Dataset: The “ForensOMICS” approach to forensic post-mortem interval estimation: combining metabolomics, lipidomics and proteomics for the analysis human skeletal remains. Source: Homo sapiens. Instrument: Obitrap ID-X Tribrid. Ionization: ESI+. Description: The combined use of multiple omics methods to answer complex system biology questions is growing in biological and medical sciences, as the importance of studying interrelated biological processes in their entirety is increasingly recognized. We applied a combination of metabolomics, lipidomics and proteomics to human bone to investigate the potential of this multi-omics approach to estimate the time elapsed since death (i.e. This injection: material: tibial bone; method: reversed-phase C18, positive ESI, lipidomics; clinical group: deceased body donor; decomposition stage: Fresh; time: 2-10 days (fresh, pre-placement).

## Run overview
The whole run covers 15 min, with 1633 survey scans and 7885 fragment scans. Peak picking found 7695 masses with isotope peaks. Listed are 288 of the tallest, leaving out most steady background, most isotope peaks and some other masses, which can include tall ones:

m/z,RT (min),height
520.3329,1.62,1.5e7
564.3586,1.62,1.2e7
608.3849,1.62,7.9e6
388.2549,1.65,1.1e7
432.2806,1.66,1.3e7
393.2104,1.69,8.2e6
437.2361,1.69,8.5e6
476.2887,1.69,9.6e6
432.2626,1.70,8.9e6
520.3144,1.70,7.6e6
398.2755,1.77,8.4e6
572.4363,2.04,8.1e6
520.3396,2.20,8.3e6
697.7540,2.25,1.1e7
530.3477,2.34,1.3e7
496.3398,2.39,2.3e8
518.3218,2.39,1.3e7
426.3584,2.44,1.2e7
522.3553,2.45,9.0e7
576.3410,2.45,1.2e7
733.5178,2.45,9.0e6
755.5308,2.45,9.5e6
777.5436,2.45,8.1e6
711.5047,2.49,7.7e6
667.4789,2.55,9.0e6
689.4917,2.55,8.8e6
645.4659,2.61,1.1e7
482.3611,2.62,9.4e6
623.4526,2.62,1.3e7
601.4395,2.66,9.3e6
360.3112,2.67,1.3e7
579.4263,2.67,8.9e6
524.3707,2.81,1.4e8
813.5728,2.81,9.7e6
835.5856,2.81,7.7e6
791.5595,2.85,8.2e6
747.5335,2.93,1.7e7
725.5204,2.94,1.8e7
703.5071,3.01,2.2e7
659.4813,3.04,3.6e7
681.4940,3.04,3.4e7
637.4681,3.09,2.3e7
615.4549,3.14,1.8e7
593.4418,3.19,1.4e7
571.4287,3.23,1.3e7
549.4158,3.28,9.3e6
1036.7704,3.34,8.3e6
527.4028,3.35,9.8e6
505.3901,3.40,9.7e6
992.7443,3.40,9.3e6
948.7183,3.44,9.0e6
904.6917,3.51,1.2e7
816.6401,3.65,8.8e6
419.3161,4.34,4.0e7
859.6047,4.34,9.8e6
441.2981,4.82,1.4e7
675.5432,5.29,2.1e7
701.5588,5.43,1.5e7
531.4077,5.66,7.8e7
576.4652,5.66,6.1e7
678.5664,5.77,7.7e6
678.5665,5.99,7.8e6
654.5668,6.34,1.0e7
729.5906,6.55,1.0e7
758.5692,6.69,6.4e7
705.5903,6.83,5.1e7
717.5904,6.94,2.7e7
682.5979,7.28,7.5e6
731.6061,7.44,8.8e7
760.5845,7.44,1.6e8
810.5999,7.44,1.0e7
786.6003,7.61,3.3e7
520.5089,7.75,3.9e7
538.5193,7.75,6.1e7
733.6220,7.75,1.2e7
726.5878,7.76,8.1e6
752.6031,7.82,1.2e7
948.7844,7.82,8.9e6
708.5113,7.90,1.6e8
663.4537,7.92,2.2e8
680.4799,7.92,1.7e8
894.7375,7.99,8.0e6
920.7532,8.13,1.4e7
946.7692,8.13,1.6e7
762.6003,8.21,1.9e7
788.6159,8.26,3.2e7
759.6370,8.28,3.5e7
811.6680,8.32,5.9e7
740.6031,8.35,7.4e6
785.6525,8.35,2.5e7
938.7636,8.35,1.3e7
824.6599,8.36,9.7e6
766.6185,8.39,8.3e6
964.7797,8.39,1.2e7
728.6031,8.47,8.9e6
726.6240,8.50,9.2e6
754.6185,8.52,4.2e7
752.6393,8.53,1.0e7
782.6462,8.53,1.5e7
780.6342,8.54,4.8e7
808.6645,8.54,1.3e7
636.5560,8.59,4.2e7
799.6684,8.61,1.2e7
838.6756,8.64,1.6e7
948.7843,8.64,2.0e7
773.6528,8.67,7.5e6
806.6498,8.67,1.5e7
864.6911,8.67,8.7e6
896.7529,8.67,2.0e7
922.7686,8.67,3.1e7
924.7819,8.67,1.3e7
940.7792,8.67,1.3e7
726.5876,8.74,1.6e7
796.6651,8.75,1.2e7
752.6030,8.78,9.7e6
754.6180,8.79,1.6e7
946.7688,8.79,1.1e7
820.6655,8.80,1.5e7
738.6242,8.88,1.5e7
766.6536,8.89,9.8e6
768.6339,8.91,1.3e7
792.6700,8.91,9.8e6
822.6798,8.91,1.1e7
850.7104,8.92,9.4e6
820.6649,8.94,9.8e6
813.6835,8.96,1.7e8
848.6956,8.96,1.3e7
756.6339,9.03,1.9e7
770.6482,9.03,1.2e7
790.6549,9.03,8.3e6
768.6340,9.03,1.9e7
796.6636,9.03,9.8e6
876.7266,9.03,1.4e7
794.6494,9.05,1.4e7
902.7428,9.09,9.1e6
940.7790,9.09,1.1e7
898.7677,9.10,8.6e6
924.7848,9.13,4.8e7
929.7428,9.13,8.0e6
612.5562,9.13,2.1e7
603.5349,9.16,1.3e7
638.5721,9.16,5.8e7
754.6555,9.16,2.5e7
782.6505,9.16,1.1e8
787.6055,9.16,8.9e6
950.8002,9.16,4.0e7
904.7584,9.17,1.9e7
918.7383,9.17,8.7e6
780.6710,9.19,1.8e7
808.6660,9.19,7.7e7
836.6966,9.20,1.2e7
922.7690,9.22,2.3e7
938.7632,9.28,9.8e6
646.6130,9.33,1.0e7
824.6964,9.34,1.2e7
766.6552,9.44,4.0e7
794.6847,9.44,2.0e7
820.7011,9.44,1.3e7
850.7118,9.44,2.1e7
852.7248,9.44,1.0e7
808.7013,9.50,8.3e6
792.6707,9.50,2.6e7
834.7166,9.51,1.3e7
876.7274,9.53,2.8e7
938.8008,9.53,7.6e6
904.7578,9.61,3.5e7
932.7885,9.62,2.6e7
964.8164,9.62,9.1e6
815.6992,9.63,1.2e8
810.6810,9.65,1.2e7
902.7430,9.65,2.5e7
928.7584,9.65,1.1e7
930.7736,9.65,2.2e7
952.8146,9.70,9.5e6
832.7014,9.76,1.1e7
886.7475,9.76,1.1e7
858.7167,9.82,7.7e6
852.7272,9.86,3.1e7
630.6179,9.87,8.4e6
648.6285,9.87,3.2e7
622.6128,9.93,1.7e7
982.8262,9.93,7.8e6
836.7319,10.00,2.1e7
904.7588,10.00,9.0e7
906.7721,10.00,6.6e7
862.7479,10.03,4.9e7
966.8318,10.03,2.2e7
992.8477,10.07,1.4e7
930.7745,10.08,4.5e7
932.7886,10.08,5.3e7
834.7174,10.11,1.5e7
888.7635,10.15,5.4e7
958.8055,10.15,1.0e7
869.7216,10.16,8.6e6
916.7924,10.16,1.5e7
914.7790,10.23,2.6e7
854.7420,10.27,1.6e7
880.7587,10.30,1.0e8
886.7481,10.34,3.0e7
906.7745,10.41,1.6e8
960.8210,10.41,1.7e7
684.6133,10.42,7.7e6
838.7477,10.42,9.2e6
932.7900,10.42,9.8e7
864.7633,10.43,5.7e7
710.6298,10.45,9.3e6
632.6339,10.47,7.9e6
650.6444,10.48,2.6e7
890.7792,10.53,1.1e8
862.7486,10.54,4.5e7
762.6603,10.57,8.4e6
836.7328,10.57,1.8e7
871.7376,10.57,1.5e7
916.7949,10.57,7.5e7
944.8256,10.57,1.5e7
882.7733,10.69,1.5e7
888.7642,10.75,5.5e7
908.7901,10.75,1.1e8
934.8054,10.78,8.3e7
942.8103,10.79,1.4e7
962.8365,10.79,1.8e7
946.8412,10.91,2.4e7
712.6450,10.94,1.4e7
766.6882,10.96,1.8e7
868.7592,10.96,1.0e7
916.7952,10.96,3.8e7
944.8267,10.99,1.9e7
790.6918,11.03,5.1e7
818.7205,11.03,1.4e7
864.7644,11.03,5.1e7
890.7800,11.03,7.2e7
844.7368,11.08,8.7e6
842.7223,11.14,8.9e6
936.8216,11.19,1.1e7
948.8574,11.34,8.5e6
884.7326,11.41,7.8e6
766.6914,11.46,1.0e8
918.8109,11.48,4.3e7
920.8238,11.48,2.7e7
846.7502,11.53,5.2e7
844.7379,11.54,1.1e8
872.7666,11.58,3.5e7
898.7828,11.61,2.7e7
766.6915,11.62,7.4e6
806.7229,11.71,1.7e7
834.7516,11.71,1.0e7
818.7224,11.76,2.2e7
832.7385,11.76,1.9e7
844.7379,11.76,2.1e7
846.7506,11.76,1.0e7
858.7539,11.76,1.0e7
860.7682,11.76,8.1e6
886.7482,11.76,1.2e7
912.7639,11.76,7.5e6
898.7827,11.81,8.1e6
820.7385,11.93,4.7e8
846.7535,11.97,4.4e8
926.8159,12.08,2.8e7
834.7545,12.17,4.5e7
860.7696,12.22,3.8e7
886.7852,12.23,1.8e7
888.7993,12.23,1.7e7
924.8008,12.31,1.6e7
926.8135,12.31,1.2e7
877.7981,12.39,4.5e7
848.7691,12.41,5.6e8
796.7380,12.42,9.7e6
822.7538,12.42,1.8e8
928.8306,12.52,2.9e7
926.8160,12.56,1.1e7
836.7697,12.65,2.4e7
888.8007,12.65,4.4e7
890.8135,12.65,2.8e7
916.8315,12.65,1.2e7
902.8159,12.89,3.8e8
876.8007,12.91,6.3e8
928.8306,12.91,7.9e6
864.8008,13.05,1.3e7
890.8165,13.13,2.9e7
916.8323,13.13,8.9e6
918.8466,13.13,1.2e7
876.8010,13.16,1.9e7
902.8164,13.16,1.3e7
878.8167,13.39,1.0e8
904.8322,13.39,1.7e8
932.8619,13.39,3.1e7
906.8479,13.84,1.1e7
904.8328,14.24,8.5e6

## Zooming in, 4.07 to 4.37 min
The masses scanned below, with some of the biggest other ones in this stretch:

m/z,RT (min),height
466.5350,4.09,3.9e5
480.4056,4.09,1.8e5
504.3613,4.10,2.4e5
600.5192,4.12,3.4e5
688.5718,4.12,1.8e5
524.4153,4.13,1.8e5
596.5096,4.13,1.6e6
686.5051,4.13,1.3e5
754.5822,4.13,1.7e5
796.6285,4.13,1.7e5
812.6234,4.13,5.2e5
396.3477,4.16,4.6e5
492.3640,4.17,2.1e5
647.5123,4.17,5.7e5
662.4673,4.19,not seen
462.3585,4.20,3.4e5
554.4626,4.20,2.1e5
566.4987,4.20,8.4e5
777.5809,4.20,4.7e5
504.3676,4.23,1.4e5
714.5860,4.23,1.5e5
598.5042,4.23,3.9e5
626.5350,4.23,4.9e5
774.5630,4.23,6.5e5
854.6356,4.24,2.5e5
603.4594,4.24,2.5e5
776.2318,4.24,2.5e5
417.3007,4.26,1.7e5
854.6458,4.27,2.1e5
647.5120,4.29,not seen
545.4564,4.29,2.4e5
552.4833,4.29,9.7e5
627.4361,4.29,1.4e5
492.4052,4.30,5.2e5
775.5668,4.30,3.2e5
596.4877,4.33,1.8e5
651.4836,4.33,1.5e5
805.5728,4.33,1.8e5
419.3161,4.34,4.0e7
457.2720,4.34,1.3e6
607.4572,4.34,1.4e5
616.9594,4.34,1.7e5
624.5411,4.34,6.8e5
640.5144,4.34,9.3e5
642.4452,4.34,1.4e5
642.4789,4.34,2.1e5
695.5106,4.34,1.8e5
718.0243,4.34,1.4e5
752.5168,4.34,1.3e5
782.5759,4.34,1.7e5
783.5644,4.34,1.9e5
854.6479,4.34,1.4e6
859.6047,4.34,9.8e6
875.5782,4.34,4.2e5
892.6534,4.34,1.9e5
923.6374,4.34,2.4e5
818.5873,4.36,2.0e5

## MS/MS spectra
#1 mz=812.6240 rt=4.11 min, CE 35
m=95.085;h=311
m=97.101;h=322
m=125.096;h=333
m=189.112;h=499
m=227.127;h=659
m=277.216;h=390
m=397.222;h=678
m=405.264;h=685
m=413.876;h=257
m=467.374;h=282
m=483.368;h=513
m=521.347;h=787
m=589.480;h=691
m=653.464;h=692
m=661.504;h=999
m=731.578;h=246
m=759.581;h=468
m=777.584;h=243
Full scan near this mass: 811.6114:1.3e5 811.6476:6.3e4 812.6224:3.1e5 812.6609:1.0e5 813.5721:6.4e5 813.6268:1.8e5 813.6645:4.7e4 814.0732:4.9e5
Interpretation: Ion formula probably C46H86NO10+. Confidence 0.74.
Peak formulas, by exact mass: 95.085 C7H11+; 97.101 C7H13+; 125.096 C8H13O+; 189.112 C9H17O4+; 227.127 C12H19O4+; 277.216 C18H29O2+; 397.222 C21H33O7+; 405.264 C27H35NO2+•; 483.368 C28H51O6+; 589.480 C37H65O5+; 653.464 C37H65O9+; 731.578 C45H79O7+; 777.584 C46H81O9+ (H2O + NH3 lost)

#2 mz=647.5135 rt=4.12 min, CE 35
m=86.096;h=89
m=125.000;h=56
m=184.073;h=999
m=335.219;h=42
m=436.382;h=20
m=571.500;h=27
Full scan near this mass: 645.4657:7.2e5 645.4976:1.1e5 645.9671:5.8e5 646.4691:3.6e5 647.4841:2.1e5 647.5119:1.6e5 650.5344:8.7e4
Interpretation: Ion C35H72N2O6P+, likely [M+H]+ of C35H71N2O6P; structure open. Confidence 0.96. Likely class: Sphingolipids.
Peak formulas, by exact mass: 86.096 C5H12N+; 125.000 C2H6O4P+; 184.073 C5H15NO4P+

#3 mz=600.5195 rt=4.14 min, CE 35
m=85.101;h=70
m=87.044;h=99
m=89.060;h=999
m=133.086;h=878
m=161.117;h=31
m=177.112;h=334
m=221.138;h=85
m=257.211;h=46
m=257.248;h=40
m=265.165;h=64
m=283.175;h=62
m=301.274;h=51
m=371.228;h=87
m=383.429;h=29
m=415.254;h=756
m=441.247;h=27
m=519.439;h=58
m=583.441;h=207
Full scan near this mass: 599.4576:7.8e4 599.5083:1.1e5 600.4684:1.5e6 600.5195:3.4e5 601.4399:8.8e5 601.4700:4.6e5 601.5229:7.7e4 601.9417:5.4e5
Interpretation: Ion formula probably C35H70NO6+. The call may need more than this one scan. Confidence 0.83. The spectrum may be mixed.
Peak formulas, by exact mass: 85.101 C6H13+; 87.044 C4H7O2+; 257.211 C15H29O3+; 265.165 C12H25O6+; 301.274 C18H37O3+; 519.439 C33H59O4+

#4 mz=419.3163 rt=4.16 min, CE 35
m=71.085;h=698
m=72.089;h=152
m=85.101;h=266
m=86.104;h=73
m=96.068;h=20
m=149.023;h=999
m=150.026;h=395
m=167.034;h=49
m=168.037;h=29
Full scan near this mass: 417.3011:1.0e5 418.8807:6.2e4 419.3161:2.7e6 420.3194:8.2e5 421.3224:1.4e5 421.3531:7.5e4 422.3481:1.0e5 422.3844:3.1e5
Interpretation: Ion C26H43O4+, likely [M+H]+ of C26H42O4; structure open. Confidence 0.97. Likely class: Benzene and substituted derivatives.
Peak formulas, by exact mass: 71.085 C5H11+; 85.101 C6H13+; 149.023 C8H5O3+; 167.034 C8H7O4+

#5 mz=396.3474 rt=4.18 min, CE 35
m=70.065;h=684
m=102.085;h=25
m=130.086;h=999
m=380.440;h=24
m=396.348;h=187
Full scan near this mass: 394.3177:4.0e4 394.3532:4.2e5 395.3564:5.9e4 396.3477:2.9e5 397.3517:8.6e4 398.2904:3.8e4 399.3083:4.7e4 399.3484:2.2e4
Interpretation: Ion formula probably C24H46NO3+. Confidence 0.89.
Structure candidates for C24H45NO3 [M+H]+, most likely first: CCCCCCCCCCCCCCOC(=O)C1CCCN1C(=O)CCCC (0.11); CCCCCCCCCCCCCCCCCC(=O)N1CCCCC1C(=O)O (in silico) (0.09); CCCCCC=CCC=CCCCCCCCCN(CC(O)CO)C(=O)CC (0.03); something else (0.77)
Peak formulas, by exact mass: 70.065 C4H8N+; 130.086 C6H12NO2+; 396.348 precursor

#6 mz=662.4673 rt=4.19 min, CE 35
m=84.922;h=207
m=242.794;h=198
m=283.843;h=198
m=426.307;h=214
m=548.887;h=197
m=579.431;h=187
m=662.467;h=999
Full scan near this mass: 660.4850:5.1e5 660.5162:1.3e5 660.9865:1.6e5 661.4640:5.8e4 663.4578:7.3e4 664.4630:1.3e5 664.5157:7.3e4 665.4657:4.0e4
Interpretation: Ion formula probably C31H68NO13+. A better scan would help confirm this.

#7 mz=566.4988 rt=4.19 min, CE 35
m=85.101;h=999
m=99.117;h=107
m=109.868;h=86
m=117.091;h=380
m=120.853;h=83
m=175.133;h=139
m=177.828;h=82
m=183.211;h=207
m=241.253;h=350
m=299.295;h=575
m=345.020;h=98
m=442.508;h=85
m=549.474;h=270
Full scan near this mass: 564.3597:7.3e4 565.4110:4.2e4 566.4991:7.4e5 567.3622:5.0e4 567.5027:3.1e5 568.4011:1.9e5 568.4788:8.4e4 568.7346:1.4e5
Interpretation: Ion C31H68NO7+, likely [M+NH4]+ of C31H64O7; structure open. Confidence 0.94. Likely class: Organooxygen compounds.
Structure candidates for C31H64O7 [M+NH4]+, most likely first: CCCCCCCCCCCCCOCC(C)OCC(C)OCC(C)OCC(C)OCC(C)OCC(C)O (in silico) (0.18); something else (0.82)
Peak formulas, by exact mass: 85.101 C6H13+; 99.117 C7H15+; 117.091 C6H13O2+; 175.133 C9H19O3+; 183.211 C13H27+; 241.253 C16H33O+; 299.295 C19H39O2+

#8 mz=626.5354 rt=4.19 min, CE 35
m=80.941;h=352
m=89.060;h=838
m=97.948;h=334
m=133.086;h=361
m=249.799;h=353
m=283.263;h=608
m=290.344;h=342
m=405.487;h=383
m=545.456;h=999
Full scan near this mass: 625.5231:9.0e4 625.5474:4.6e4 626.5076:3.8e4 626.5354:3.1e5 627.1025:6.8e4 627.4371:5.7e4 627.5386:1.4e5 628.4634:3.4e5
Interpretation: Ion formula probably C37H72NO6+. Confidence 0.58.
Peak formulas, by exact mass: 283.263 C18H35O2+; 545.456 C35H61O4+

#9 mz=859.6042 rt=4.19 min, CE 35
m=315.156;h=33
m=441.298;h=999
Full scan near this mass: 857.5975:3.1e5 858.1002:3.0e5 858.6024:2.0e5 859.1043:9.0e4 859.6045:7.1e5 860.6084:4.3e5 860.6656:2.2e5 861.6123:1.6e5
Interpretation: Appears at about the same time as scan 4, and the two masses fit one molecule, C26H42O4, as [M+H]+ there and [2M+Na]+ here. So this ion is probably C52H84NaO8+.

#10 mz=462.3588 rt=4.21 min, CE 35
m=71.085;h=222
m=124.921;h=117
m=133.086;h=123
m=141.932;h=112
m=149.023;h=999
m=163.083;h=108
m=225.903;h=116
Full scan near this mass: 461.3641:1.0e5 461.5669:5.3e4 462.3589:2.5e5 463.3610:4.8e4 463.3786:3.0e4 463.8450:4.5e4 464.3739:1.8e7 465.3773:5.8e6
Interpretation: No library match. No formula scored well. Small ions: 133.086 C6H13O3+, 71.085 C5H11+.

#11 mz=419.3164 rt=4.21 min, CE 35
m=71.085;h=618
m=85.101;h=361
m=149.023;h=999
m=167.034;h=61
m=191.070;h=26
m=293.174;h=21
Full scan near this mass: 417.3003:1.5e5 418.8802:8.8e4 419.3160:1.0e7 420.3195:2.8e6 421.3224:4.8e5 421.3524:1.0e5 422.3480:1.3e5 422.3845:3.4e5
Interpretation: Ion C26H43O4+, likely [M+H]+ of C26H42O4; structure open. Confidence 0.97. Likely class: Benzene and substituted derivatives.
Peak formulas, by exact mass: 71.085 C5H11+; 85.101 C6H13+; 149.023 C8H5O3+; 167.034 C8H7O4+

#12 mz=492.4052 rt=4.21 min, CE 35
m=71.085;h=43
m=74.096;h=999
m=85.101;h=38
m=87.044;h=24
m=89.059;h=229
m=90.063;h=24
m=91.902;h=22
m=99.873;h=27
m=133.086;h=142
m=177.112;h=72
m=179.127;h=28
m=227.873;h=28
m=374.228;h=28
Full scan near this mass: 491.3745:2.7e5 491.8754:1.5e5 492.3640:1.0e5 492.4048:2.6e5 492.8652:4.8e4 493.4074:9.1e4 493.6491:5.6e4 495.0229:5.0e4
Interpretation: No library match. No formula scored well. Small ions: 133.086 C6H13O3+, 89.059 C4H9O2+, 74.096 C4H12N+. Commonly read as 89.059 (polyethylene glycol unit), though other structures fit. The spectrum may be mixed.

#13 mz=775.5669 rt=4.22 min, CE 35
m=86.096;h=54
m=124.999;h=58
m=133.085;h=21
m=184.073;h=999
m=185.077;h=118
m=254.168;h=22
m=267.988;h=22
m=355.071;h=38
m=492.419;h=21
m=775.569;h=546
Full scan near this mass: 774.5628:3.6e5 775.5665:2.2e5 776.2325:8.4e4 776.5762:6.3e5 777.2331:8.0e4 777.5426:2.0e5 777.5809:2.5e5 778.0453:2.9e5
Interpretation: Ion C42H81NO9P+, likely [M+H]+ of C42H80NO9P; structure open. Confidence 0.82. Likely class: Glycerophospholipids. The selected precursor is its M+1 isotope peak.

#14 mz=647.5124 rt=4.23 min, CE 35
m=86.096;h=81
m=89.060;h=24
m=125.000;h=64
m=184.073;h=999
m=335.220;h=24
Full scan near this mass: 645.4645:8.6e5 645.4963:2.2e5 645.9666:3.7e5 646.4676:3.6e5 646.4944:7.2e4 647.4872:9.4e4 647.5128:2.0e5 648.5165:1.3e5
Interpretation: Lipid: SM 30:1;O2 (C35H71N2O6P, [M+H]+).
Peak formulas, by exact mass: 86.096 C5H12N+; 125.000 C2H6O4P+; 184.073 C5H15NO4P+

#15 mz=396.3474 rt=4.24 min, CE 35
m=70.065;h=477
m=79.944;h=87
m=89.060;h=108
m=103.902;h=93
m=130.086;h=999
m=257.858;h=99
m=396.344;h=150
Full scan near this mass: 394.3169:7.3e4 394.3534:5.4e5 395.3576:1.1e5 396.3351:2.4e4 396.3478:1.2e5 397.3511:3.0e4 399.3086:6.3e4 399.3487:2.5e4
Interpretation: Ion formula probably C24H46NO3+. Confidence 0.74.
Peak formulas, by exact mass: 70.065 C4H8N+; 130.086 C6H12NO2+; 396.344 precursor

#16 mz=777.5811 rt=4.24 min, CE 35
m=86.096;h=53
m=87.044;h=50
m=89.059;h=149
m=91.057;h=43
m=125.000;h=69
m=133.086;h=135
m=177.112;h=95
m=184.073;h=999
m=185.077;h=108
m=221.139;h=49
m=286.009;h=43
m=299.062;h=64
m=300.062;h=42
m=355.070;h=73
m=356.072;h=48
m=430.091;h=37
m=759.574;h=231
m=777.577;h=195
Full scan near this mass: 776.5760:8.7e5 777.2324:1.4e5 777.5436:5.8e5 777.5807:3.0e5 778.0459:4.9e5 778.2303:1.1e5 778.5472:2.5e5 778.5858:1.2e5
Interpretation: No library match. No formula scored well. Small ions: 133.086 C6H13O3+, 89.059 C4H9O2+, 87.044 C4H7O2+, 86.096 C5H12N+. The spectrum may be mixed.

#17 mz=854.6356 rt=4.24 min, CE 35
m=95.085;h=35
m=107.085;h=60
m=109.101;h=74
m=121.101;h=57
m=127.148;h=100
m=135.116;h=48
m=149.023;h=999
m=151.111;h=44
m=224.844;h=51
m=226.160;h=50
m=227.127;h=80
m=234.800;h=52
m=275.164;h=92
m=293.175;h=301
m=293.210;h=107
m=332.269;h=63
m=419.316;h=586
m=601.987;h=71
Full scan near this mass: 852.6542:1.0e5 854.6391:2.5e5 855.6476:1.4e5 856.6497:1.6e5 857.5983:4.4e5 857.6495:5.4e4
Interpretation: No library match. No formula scored well. Small ions: 127.148 C9H19+, 121.101 C9H13+, 109.101 C8H13+, 107.085 C8H11+.

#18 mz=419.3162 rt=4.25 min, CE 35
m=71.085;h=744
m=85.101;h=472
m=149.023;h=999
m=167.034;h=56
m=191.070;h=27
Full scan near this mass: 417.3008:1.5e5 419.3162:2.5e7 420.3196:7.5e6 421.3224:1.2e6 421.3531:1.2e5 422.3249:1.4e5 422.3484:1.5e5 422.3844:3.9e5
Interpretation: Ion C26H43O4+, likely [M+H]+ of C26H42O4; structure open. Confidence 0.97. Likely class: Benzene and substituted derivatives.
Peak formulas, by exact mass: 71.085 C5H11+; 85.101 C6H13+; 149.023 C8H5O3+; 167.034 C8H7O4+

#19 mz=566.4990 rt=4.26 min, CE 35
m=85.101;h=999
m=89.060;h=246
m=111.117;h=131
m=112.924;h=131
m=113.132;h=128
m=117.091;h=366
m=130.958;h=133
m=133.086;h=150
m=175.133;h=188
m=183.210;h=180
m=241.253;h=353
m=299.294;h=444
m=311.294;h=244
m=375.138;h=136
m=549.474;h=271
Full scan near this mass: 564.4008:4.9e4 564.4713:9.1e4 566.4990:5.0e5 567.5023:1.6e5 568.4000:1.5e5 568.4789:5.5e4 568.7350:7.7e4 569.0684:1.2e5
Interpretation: Ion C31H68NO7+, likely [M+NH4]+ of C31H64O7; structure open. Confidence 0.93. Likely class: Organooxygen compounds.
Structure candidates for C31H64O7 [M+NH4]+, most likely first: CCCCCCCCCCCCCOCC(C)OCC(C)OCC(C)OCC(C)OCC(C)OCC(C)O (in silico) (0.18); something else (0.82)
Peak formulas, by exact mass: 85.101 C6H13+; 111.117 C8H15+; 113.132 C8H17+; 117.091 C6H13O2+; 175.133 C9H19O3+; 183.210 C13H27+; 241.253 C16H33O+; 299.294 C19H39O2+; 311.294 C20H39O2+

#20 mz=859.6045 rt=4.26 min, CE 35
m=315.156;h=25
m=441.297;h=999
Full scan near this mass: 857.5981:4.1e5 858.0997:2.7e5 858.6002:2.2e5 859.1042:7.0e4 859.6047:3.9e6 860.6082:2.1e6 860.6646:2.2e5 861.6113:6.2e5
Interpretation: Comes out with scan 4, and together they fit one molecule, C26H42O4, as [M+H]+ there and [2M+Na]+ here. The ion is then C52H84NaO8+.

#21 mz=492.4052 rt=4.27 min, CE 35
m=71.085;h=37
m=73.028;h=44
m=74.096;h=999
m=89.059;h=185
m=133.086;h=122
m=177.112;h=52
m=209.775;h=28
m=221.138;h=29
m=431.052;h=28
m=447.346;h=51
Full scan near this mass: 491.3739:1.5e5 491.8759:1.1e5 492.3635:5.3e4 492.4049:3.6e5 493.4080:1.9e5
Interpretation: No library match. No formula scored well. Small ions: 133.086 C6H13O3+, 89.059 C4H9O2+, 74.096 C4H12N+. Commonly read as 89.059 (polyethylene glycol unit), though other structures fit.

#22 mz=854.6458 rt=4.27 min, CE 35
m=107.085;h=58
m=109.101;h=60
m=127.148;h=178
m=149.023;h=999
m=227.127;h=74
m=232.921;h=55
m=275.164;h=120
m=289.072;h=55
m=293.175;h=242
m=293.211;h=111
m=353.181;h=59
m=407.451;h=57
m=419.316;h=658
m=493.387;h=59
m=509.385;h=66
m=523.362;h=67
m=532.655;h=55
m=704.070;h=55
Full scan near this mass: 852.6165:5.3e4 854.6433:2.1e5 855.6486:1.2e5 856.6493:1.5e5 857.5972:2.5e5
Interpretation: Ion formula probably C52H88NO8+. Another ion of the same compound would help confirm this. Confidence 0.52.
Peak formulas, by exact mass: 107.085 C8H11+; 109.101 C8H13+; 127.148 C9H19+; 149.023 C8H5O3+; 227.127 C12H19O4+; 275.164 C17H23O3+; 293.175 C17H25O4+; 293.211 C18H29O3+; 419.316 C26H43O4+; 493.387 C30H53O5+; 523.362 C30H51O7+

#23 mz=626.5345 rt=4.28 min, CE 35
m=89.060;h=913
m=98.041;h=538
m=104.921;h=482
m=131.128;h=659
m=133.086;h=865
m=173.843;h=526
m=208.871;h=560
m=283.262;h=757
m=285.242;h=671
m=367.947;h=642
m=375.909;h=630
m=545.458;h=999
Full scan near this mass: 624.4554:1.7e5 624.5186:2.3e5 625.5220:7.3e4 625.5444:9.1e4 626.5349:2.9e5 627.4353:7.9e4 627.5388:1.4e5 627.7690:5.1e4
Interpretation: Composition C37H72NO6+; not identified further. A better scan would help confirm this.

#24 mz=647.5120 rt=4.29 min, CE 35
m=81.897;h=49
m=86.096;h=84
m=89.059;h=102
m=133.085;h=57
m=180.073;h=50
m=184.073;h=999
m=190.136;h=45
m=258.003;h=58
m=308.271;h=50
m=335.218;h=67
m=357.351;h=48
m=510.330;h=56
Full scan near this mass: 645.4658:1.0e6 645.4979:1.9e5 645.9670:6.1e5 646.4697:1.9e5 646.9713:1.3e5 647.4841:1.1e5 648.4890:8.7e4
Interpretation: sphingomyelin; SM 30:1;O2; C35H71N2O6P; [M+H]+.
Peak formulas, by exact mass: 86.096 C5H12N+; 184.073 C5H15NO4P+

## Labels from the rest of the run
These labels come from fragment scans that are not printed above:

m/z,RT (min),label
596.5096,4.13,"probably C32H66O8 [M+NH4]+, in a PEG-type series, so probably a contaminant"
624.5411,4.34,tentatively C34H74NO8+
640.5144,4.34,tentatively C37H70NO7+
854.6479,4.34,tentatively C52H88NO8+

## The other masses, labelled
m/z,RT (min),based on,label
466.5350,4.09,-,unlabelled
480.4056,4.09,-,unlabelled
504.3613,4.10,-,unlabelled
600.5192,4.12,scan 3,tentatively C35H70NO6+ (the spectrum may be mixed)
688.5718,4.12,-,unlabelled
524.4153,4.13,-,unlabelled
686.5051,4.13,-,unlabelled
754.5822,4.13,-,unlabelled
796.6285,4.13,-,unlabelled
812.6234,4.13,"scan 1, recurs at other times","tentatively C46H86NO10+ (perhaps background, or a peak's tail)"
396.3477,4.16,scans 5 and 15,tentatively C24H46NO3+
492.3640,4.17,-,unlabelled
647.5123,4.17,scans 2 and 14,"SM 30:1;O2, C35H71N2O6P [M+H]+"
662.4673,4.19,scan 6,"tentatively C31H68NO13+ (not in the survey scan, so doubtful)"
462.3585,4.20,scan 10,unlabelled
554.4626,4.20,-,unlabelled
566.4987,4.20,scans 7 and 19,probably C31H64O7 [M+NH4]+
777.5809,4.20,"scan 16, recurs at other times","unlabelled (perhaps background, or a peak's tail)"
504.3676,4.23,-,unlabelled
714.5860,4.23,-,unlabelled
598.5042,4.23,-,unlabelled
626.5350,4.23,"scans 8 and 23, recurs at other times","tentatively C37H72NO6+ (perhaps background, or a peak's tail)"
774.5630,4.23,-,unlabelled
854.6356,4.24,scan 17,unlabelled
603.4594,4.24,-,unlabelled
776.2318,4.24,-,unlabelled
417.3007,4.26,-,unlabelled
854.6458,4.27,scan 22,tentatively C52H88NO8+
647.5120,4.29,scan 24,"SM 30:1;O2, C35H71N2O6P [M+H]+ (not in the survey scan, so doubtful)"
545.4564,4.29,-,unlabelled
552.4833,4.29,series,"probably a PEG-type polymer or detergent, in a series 44.026 Da apart in neutral mass"
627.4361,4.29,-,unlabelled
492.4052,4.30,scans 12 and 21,unlabelled
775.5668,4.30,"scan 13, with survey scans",probably an isotope peak of 774.5630
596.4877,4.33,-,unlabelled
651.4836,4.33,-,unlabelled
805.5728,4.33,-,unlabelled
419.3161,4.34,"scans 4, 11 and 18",probably C26H42O4 [M+H]+
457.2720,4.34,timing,probably [M+K]+ of the molecule that gives 419.3161 (C26H42O4)
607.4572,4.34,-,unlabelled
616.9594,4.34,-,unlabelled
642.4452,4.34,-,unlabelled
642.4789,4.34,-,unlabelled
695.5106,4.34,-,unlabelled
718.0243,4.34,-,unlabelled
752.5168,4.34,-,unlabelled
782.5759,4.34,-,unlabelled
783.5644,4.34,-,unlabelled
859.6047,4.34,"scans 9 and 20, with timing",probably [2M+Na]+ of the molecule that gives 419.3161 (C26H42O4)
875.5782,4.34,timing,probably [2M+K]+ of the molecule that gives 419.3161 (C26H42O4)
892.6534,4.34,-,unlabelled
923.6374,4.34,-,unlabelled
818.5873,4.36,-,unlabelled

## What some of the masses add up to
- At 4.34 min, 4 masses probably come from one molecule, C26H42O4: 419.3161 [M+H]+, 457.2720 [M+K]+, 859.6047 [2M+Na]+ and 875.5782 [2M+K]+.